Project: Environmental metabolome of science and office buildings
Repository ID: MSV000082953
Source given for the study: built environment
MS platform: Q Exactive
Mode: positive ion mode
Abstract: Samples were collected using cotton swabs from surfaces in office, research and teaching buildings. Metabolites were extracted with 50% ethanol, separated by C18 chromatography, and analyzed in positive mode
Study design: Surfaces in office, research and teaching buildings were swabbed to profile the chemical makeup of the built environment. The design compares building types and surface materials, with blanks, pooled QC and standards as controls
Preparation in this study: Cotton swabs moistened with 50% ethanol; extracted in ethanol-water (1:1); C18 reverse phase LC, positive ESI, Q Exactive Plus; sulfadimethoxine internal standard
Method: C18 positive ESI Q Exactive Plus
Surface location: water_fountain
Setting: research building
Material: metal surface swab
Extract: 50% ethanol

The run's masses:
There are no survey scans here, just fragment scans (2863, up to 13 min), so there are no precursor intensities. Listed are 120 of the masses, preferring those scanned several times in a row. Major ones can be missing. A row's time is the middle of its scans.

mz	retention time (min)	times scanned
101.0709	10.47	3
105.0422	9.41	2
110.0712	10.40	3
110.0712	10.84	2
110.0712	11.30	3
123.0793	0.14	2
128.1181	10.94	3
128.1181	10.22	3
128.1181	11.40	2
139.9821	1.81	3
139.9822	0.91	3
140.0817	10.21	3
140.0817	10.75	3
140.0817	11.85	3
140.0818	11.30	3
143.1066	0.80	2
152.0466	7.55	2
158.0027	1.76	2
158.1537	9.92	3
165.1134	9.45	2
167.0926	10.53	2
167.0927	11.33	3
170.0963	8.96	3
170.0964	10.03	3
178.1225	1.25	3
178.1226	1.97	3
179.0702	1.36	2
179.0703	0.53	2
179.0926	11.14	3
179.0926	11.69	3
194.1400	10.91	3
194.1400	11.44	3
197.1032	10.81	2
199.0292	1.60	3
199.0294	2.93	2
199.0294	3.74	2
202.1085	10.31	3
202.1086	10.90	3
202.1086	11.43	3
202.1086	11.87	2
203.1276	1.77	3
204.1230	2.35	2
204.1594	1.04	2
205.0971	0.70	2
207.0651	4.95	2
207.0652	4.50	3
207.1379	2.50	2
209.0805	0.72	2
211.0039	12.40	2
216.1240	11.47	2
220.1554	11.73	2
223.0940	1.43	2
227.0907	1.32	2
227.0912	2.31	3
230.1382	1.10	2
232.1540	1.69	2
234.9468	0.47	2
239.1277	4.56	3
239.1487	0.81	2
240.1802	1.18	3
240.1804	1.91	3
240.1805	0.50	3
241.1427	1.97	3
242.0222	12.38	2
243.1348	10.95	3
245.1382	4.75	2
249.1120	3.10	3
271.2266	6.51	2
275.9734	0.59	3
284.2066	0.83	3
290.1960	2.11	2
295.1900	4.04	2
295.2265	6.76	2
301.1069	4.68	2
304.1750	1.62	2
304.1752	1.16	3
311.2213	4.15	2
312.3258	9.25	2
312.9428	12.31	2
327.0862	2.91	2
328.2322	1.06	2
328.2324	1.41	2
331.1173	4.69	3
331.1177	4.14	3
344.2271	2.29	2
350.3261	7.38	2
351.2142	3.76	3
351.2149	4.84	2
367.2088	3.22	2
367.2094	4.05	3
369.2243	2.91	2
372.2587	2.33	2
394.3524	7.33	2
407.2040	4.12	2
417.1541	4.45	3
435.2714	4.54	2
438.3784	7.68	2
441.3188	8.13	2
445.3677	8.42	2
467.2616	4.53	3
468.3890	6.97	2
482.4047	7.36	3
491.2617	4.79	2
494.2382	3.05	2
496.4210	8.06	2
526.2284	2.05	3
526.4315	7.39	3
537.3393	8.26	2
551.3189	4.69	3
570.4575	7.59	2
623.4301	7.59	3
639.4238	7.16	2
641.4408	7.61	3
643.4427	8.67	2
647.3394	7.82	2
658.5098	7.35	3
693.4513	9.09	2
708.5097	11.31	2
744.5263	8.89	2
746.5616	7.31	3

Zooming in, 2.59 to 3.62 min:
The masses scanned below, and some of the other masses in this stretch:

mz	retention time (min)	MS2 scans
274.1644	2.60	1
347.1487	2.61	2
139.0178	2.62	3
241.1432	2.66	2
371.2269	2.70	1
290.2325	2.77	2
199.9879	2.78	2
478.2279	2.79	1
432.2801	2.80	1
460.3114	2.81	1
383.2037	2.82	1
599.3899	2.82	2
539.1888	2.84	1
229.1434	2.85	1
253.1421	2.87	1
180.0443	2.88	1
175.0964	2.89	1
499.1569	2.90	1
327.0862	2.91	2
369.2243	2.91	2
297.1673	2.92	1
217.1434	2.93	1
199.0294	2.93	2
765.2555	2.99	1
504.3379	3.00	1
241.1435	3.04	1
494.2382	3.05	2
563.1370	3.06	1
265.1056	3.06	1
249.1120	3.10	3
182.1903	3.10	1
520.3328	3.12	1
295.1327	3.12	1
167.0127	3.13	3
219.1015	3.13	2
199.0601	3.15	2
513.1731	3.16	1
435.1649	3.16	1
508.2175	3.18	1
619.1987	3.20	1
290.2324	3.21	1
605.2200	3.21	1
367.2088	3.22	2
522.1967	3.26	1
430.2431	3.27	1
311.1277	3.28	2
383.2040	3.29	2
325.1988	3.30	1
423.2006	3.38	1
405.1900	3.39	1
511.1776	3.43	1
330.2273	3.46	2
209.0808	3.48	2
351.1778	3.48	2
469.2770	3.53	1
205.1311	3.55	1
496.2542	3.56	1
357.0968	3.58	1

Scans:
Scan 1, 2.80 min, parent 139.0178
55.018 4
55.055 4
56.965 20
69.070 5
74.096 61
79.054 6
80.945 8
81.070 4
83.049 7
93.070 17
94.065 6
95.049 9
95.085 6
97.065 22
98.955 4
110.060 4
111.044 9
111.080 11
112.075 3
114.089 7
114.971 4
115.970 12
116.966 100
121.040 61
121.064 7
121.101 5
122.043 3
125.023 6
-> No formula scored well. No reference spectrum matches.

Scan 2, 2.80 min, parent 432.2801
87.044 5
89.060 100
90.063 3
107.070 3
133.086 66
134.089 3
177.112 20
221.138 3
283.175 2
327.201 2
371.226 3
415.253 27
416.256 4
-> Likely Nonaethylene glycol, OCCOCCOCCOCCOCCOCCOCCOCCOCCO (C18H38O10, [M+NH4]+). Confidence 0.88. Class: Organooxygen compounds.
Peaks: 87.044: C4H7O2+; 89.060: C4H9O2+; 133.086: C6H13O3+; 177.112: C8H17O4+; 415.253: C18H39O10+ loss of NH3
Structure candidates for C18H38O10 [M+NH4]+, most likely first: 0.88 Nonaethylene glycol, OCCOCCOCCOCCOCCOCCOCCOCCOCCO; 0.12 not listed

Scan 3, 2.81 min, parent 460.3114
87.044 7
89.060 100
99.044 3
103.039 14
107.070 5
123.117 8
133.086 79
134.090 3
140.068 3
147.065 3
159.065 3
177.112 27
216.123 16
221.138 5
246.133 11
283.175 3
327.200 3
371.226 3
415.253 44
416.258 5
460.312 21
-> [M+NH4]+ of C20H42O10; best candidate, uncertain: PEG-10EO, CCOCCOCCOCCOCCOCCOCCOCCOCCOCCO. Confidence 0.54. Class: Organooxygen compounds.
Peaks: 87.044: C4H7O2+; 89.060: C4H9O2+; 103.039: C4H7O3+; 107.070: C4H11O3+; 123.117: C9H15+; 133.086: C6H13O3+; 177.112: C8H17O4+; 216.123: C10H18NO4+; 221.138: C10H21O5+; 246.133: C11H20NO5+; 415.253: C18H39O10+ loss of C2H7N; 460.312: C20H46NO10+ precursor
Structure candidates for C20H42O10 [M+NH4]+, most likely first: 0.54 PEG-10EO, CCOCCOCCOCCOCCOCCOCCOCCOCCOCCO; 0.46 not listed

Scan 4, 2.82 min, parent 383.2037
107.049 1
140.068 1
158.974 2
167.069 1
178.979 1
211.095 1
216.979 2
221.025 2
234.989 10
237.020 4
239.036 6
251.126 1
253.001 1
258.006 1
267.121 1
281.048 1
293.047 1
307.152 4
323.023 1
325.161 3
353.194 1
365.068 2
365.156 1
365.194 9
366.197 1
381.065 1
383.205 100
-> C18H32NaO7+; most likely C18H32O7 as [M+Na]+. No structure assigned.

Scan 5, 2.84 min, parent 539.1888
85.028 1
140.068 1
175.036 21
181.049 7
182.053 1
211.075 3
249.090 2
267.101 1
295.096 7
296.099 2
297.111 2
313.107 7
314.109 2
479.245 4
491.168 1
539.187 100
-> Best ion formula, uncertain: C27H32NaO10+. A better scan would help confirm this. Confidence 0.74.
Peaks: 85.028: C4H5O2+; 175.036: C8H8NaO3+; 181.049: C9H9O4+; 211.075: C14H11O2+; 249.090: C17H13O2+; 295.096: C18H15O4+; 297.111: C18H17O4+; 313.107: C18H17O5+; 491.168: C26H28NaO8+ loss of CH4O2; 539.187: C27H32NaO10+ precursor
Structure candidates for C27H32O10 [M+Na]+, most likely first: 0.15 COc1cc(C(O)C(CO)Oc2ccc(C(O)C(CO)c3ccc(O)c(OC)c3)cc2OC)ccc1O; 0.85 not listed

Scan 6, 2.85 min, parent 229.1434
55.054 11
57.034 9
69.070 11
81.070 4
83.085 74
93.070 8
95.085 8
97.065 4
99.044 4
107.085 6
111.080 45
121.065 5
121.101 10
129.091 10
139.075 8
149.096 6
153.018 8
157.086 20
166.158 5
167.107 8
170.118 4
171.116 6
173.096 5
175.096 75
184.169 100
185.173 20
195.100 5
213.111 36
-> Ion formula C12H21O4+; adduct and structure open. May be an in-source fragment. Confidence 0.95.
Peaks: 55.054: C4H7+; 57.034: C3H5O+; 69.070: C5H9+; 81.070: C6H9+; 83.085: C6H11+; 93.070: C7H9+; 95.085: C7H11+; 107.085: C8H11+; 111.080: C7H11O+; 121.065: C8H9O+; 129.091: C7H13O2+; 139.075: C8H11O2+ loss of C4H10O2; 149.096: C10H13O+; 157.086: C8H13O3+ loss of C4H8O; 167.107: C10H15O2+ loss of C2H6O2; 175.096: C8H15O4+ loss of C4H6; 195.100: C11H15O3+; 213.111: C11H17O4+ loss of CH4

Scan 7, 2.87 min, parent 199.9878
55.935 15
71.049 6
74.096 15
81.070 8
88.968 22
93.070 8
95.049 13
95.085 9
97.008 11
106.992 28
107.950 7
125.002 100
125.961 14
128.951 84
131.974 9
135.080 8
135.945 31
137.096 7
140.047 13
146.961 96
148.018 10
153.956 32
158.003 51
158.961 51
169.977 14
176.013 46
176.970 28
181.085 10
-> Likely iron adduct ion: FeC5H8N2O3+. Confidence 0.95.

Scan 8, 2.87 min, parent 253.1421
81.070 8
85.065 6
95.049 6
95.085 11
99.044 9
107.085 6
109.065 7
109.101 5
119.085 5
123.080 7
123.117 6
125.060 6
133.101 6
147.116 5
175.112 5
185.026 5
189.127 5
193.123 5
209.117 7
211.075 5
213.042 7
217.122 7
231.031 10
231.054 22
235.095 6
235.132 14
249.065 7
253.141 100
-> Neutral losses: H2O to 235.132, 2 H2O to 217.122, C6H10O4 to 107.085. Fragments with one fitting formula: 133.101 C10H13+, 125.060 C7H9O2+, 123.117 C9H15+, 123.080 C8H11O+, 119.085 C9H11+, 109.101 C8H13+, 109.065 C7H9O+, 107.085 C8H11+, 99.044 C5H7O2+, 95.085 C7H11+, 95.049 C6H7O+, 85.065 C5H9O+, 81.070 C6H9+. No formula scored well. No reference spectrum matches.

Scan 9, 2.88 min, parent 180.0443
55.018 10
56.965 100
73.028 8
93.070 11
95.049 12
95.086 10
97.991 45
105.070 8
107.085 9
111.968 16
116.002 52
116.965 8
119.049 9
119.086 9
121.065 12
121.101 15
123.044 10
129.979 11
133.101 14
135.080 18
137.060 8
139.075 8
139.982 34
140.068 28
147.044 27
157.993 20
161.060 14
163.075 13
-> Fragments with one fitting formula: 105.070 C8H9+, 73.028 C3H5O2+, 55.018 C3H3O+. No formula scored well. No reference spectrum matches.

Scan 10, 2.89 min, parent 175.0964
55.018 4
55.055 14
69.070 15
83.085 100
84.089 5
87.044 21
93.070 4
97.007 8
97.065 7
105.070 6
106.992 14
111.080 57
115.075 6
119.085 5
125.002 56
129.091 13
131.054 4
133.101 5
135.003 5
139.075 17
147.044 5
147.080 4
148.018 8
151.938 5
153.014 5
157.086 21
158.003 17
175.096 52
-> C8H15O4+; most likely C8H14O4 as [M+H]+. No structure assigned. Confidence 0.88.
Peaks: 55.018: C3H3O+; 55.055: C4H7+; 69.070: C5H9+; 83.085: C6H11+ loss of C2H4O4; 87.044: C4H7O2+ loss of C4H8O2; 93.070: C7H9+; 97.065: C6H9O+ loss of C2H6O3; 111.080: C7H11O+ loss of CH2O2 + H2O; 115.075: C6H11O2+ loss of C2H4O2; 129.091: C7H13O2+ loss of CH2O2; 139.075: C8H11O2+ loss of 2 H2O; 157.086: C8H13O3+ loss of H2O; 175.096: C8H15O4+ precursor

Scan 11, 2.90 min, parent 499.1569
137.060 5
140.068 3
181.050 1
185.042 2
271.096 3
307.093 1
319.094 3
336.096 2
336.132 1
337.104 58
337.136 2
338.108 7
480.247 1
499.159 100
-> C24H28NaO10+; most likely C24H28O10 as [M+Na]+. No structure assigned. Confidence 0.95.
Peaks: 137.060: C8H9O2+; 271.096: C16H15O4+; 319.094: C18H16NaO4+; 337.104: C18H18NaO5+; 499.159: C24H28NaO10+ precursor
Structure candidates for C24H28O10 [M+Na]+, most likely first: 0.11 COc1cc(C2Oc3ccc(C(C)=O)cc3C2CO)ccc1OC1OC(CO)C(O)C(O)C1O (in silico); 0.10 COc1ccc(CCC2Cc3cc(OC4OC(CO)C(O)C(O)C4O)cc(O)c3C(=O)O2)cc1; 0.79 not listed

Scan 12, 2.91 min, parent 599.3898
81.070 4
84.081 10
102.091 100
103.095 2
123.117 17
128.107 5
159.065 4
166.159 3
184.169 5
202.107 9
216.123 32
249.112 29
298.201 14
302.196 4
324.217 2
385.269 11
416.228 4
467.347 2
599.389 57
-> Ranked ion formulas (unconfirmed): C31H55N2O9+, score 0.51. If C31H55N2O9+: peaks explained: 385.269 C20H37N2O5+, 302.196 C15H28NO5+, 298.201 C16H28NO4+, 249.112 C14H17O4+, 216.123 C10H18NO4+, 202.107 C9H16NO4+, 184.169 C11H22NO+, 159.065 C7H11O4+, 128.107 C7H14NO+, 123.117 C9H15+, 102.091 C5H12NO+, 84.081 C5H10N+, 81.070 C6H9+. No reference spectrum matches.

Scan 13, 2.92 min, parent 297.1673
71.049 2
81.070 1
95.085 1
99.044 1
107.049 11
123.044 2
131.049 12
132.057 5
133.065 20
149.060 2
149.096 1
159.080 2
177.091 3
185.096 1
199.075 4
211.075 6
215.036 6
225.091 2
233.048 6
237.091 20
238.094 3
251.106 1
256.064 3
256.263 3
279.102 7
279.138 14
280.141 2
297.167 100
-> Best ion formula, uncertain: C14H26NaO5+. A better scan would help confirm this.

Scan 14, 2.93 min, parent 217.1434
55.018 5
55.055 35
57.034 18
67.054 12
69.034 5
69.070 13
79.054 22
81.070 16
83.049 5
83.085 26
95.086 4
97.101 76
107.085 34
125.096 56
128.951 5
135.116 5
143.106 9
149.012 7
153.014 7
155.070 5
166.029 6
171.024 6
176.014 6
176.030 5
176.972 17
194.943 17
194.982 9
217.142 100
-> A weak lead: MG 8:0;O, C11H22O5, [M+H-H2O]+. Confidence 0.76.
Peaks: 55.018: C3H3O+; 55.055: C4H7+; 57.034: C3H5O+; 67.054: C5H7+; 69.034: C4H5O+; 69.070: C5H9+; 79.054: C6H7+; 81.070: C6H9+; 83.049: C5H7O+; 83.085: C6H11+; 95.086: C7H11+; 97.101: C7H13+; 107.085: C8H11+; 135.116: C10H15+; 143.106: C8H15O2+ loss of C3H6O2; 155.070: C8H11O3+; 217.142: C11H21O4+ precursor

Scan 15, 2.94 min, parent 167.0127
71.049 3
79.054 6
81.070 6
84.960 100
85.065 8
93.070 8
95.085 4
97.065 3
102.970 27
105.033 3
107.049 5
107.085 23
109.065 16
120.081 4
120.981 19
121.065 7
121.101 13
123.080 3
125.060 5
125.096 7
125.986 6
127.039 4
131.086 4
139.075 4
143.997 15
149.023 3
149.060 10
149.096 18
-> Likely calcium adduct ion: CaC5H7N2O2+. Confidence 0.54.

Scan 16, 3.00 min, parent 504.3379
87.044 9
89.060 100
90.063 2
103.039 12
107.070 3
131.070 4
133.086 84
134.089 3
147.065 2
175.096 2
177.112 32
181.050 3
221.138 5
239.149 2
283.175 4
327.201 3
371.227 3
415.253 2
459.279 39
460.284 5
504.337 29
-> [M+NH4]+ of C22H46O11; best candidate, uncertain: CCOCCOCCOCCOCCOCCOCCOCCOCCOCCOCCO. Confidence 0.64.
Peaks: 87.044: C4H7O2+; 89.060: C4H9O2+; 103.039: C4H7O3+; 133.086: C6H13O3+; 177.112: C8H17O4+; 221.138: C10H21O5+; 459.279: C20H43O11+ loss of C2H7N; 504.337: C22H50NO11+ precursor
Structure candidates for C22H46O11 [M+NH4]+, most likely first: 0.64 CCOCCOCCOCCOCCOCCOCCOCCOCCOCCOCCO; 0.03 OCCOCCOCCOCCOCCCCOCCOCCOCCOCCOCCO; 0.33 not listed

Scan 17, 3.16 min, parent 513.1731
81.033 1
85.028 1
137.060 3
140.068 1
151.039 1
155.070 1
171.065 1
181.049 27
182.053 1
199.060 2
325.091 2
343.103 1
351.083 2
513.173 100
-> C25H30NaO10+; most likely C25H30O10 as [M+Na]+. No structure assigned. This ion alone may not settle the call. Confidence 0.92.
Peaks: 137.060: C8H9O2+; 155.070: C8H11O3+; 181.049: C9H9O4+; 199.060: C9H11O5+; 325.091: C15H17O8+; 351.083: C18H16NaO6+; 513.173: C25H30NaO10+ precursor

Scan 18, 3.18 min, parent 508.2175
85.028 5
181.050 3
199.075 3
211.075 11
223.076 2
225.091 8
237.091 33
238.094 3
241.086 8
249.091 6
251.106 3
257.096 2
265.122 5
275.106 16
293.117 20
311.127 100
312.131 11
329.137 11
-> Elutes with scan 17, and together they fit one molecule, C25H30O10, as [M+Na]+ there and [M+NH4]+ here. The ion is then C25H34NO10+.
Peaks: 85.028: C4H5O2+; 211.075: C14H11O2+; 225.091: C15H13O2+; 237.091: C16H13O2+; 241.086: C15H13O3+; 249.091: C17H13O2+; 265.122: C18H17O2+; 275.106: C19H15O2+; 311.127: C19H19O4+; 329.137: C19H21O5+

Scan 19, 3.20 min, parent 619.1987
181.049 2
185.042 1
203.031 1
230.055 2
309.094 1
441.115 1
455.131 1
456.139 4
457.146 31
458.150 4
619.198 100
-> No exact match. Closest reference: Eleutheroside E, COc1cc(C2OCC3C(c4cc(OC)c(OC5OC(CO)C(O)C(O)C5O)c(OC)c4)OCC23)cc(OC)c1OC1OC(CO)C(O)C(O)C1O ([M+Na]+ 765.2576), shifted by -146.0579 (-C6H10O4). So [M+Na]+ of C28H36O14. The link is tentative.
Peaks: 181.049: C9H9O4+; 185.042: C6H10NaO5+; 309.094: C13H18NaO7+; 441.115: C21H22NaO9+; 455.131: C22H24NaO9+; 456.139: C22H25NaO9+•; 457.146: C22H26NaO9+; 619.198: C28H36NaO14+ precursor

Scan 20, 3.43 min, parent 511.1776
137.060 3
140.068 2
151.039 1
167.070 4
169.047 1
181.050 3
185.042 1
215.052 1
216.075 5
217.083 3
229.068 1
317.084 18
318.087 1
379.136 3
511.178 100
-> C22H32NaO12+; most likely C22H32O12 as [M+Na]+. No structure assigned. Confidence 0.95. Class: Organooxygen compounds.
Peaks: 137.060: C8H9O2+; 167.070: C9H11O3+; 169.047: C6H10NaO4+; 181.050: C9H9O4+; 215.052: C7H12NaO6+; 216.075: C11H13NaO3+•; 217.083: C11H14NaO3+; 229.068: C8H14NaO6+; 317.084: C11H18NaO9+; 379.136: C17H24NaO8+; 511.178: C22H32NaO12+ precursor
Structure candidates for C22H32O12 [M+Na]+, most likely first: 0.06 C=CCc1cc(OC)c(OC2OC(COC3OCC(O)(CO)C3O)C(O)C(O)C2O)c(OC)c1 (in silico); 0.04 CC=Cc1cc(OC)c(OC2OC(COC3OCC(O)C(O)C3O)C(O)C(O)C2O)c(OC)c1; 0.90 not listed

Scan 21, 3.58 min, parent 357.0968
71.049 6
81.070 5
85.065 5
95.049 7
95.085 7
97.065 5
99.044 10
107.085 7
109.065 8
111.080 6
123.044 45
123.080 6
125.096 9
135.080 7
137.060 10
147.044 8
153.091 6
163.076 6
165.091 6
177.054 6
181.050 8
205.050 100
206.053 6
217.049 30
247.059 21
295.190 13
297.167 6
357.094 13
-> C19H17O7+; most likely C19H16O7 as [M+H]+. No structure assigned. Confidence 0.97. Class: Flavonoids.
Peaks: 71.049: C4H7O+; 81.070: C6H9+; 85.065: C5H9O+; 95.049: C6H7O+; 95.085: C7H11+; 97.065: C6H9O+; 99.044: C5H7O2+; 107.085: C8H11+; 109.065: C7H9O+; 111.080: C7H11O+; 123.044: C7H7O2+; 123.080: C8H11O+; 135.080: C9H11O+; 137.060: C8H9O2+; 147.044: C9H7O2+; 163.076: C10H11O2+; 177.054: C10H9O3+; 181.050: C9H9O4+; 205.050: C11H9O4+; 217.049: C12H9O4+; 247.059: C13H11O5+; 357.094: C19H17O7+ precursor

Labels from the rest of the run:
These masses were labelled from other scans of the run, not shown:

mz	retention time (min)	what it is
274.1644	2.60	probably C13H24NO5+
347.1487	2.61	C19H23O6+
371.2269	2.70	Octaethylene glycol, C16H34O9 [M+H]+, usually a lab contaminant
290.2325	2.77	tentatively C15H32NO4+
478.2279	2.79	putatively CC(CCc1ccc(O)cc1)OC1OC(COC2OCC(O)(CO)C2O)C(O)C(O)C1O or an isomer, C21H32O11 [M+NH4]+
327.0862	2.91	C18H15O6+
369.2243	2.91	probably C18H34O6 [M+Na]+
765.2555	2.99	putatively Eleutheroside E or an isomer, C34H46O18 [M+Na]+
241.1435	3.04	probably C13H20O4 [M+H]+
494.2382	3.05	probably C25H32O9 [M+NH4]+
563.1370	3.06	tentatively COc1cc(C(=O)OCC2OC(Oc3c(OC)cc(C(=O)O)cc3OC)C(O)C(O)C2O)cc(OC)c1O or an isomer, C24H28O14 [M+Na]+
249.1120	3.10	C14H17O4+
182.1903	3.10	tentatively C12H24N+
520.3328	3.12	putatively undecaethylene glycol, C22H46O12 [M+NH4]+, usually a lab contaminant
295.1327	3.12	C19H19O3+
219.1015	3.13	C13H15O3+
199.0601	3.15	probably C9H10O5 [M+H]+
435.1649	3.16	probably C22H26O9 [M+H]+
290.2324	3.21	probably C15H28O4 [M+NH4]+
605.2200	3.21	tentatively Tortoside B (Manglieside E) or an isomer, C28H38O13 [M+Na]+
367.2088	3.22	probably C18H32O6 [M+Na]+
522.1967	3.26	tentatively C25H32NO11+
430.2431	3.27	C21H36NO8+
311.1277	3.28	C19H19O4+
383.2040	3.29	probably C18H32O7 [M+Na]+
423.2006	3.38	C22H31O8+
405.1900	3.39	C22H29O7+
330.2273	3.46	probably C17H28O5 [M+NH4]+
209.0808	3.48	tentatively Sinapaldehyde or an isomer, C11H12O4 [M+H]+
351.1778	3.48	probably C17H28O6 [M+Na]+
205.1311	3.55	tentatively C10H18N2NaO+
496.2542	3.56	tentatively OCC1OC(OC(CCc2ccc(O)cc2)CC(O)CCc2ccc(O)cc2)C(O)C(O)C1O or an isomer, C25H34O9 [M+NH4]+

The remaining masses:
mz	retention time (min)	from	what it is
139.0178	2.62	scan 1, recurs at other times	no label (perhaps background, or a peak's tail)
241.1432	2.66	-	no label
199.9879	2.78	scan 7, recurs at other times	probably an iron adduct ion (perhaps background, or a peak's tail)
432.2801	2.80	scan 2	likely Nonaethylene glycol, C18H38O10 [M+NH4]+, usually a lab contaminant
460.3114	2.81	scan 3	tentatively PEG-10EO, C20H42O10 [M+NH4]+, usually a lab contaminant
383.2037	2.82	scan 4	probably C18H32O7 [M+Na]+
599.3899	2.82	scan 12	no label
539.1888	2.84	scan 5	tentatively C27H32NaO10+
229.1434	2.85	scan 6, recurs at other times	C12H21O4+ (perhaps background, or a peak's tail)
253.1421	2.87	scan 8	no label
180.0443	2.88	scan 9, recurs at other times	no label (perhaps background, or a peak's tail)
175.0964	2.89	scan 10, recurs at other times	probably C8H14O4 [M+H]+ (perhaps background, or a peak's tail)
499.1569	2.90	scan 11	probably C24H28O10 [M+Na]+
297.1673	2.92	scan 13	tentatively C14H26NaO5+
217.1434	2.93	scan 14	tentatively MG 8:0;O, C11H22O5 [M+H-H2O]+
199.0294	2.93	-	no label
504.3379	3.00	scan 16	tentatively CCOCCOCCOCCOCCOCCOCCOCCOCCOCCOCCO, C22H46O11 [M+NH4]+, usually a lab contaminant
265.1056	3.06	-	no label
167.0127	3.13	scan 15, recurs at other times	probably a calcium adduct ion (perhaps background, or a peak's tail)
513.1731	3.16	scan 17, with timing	probably [M+Na]+ of the molecule that gives 508.2175 (C25H30O10)
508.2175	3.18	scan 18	probably C25H30O10 [M+NH4]+
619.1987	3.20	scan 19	probably C28H36O14 [M+Na]+
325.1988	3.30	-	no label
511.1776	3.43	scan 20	probably C22H32O12 [M+Na]+
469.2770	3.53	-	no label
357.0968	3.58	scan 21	probably C19H16O7 [M+H]+

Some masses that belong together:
- At 3.18 min, 2 masses probably come from one molecule, C25H30O10: 508.2175 [M+NH4]+ and 513.1731 [M+Na]+.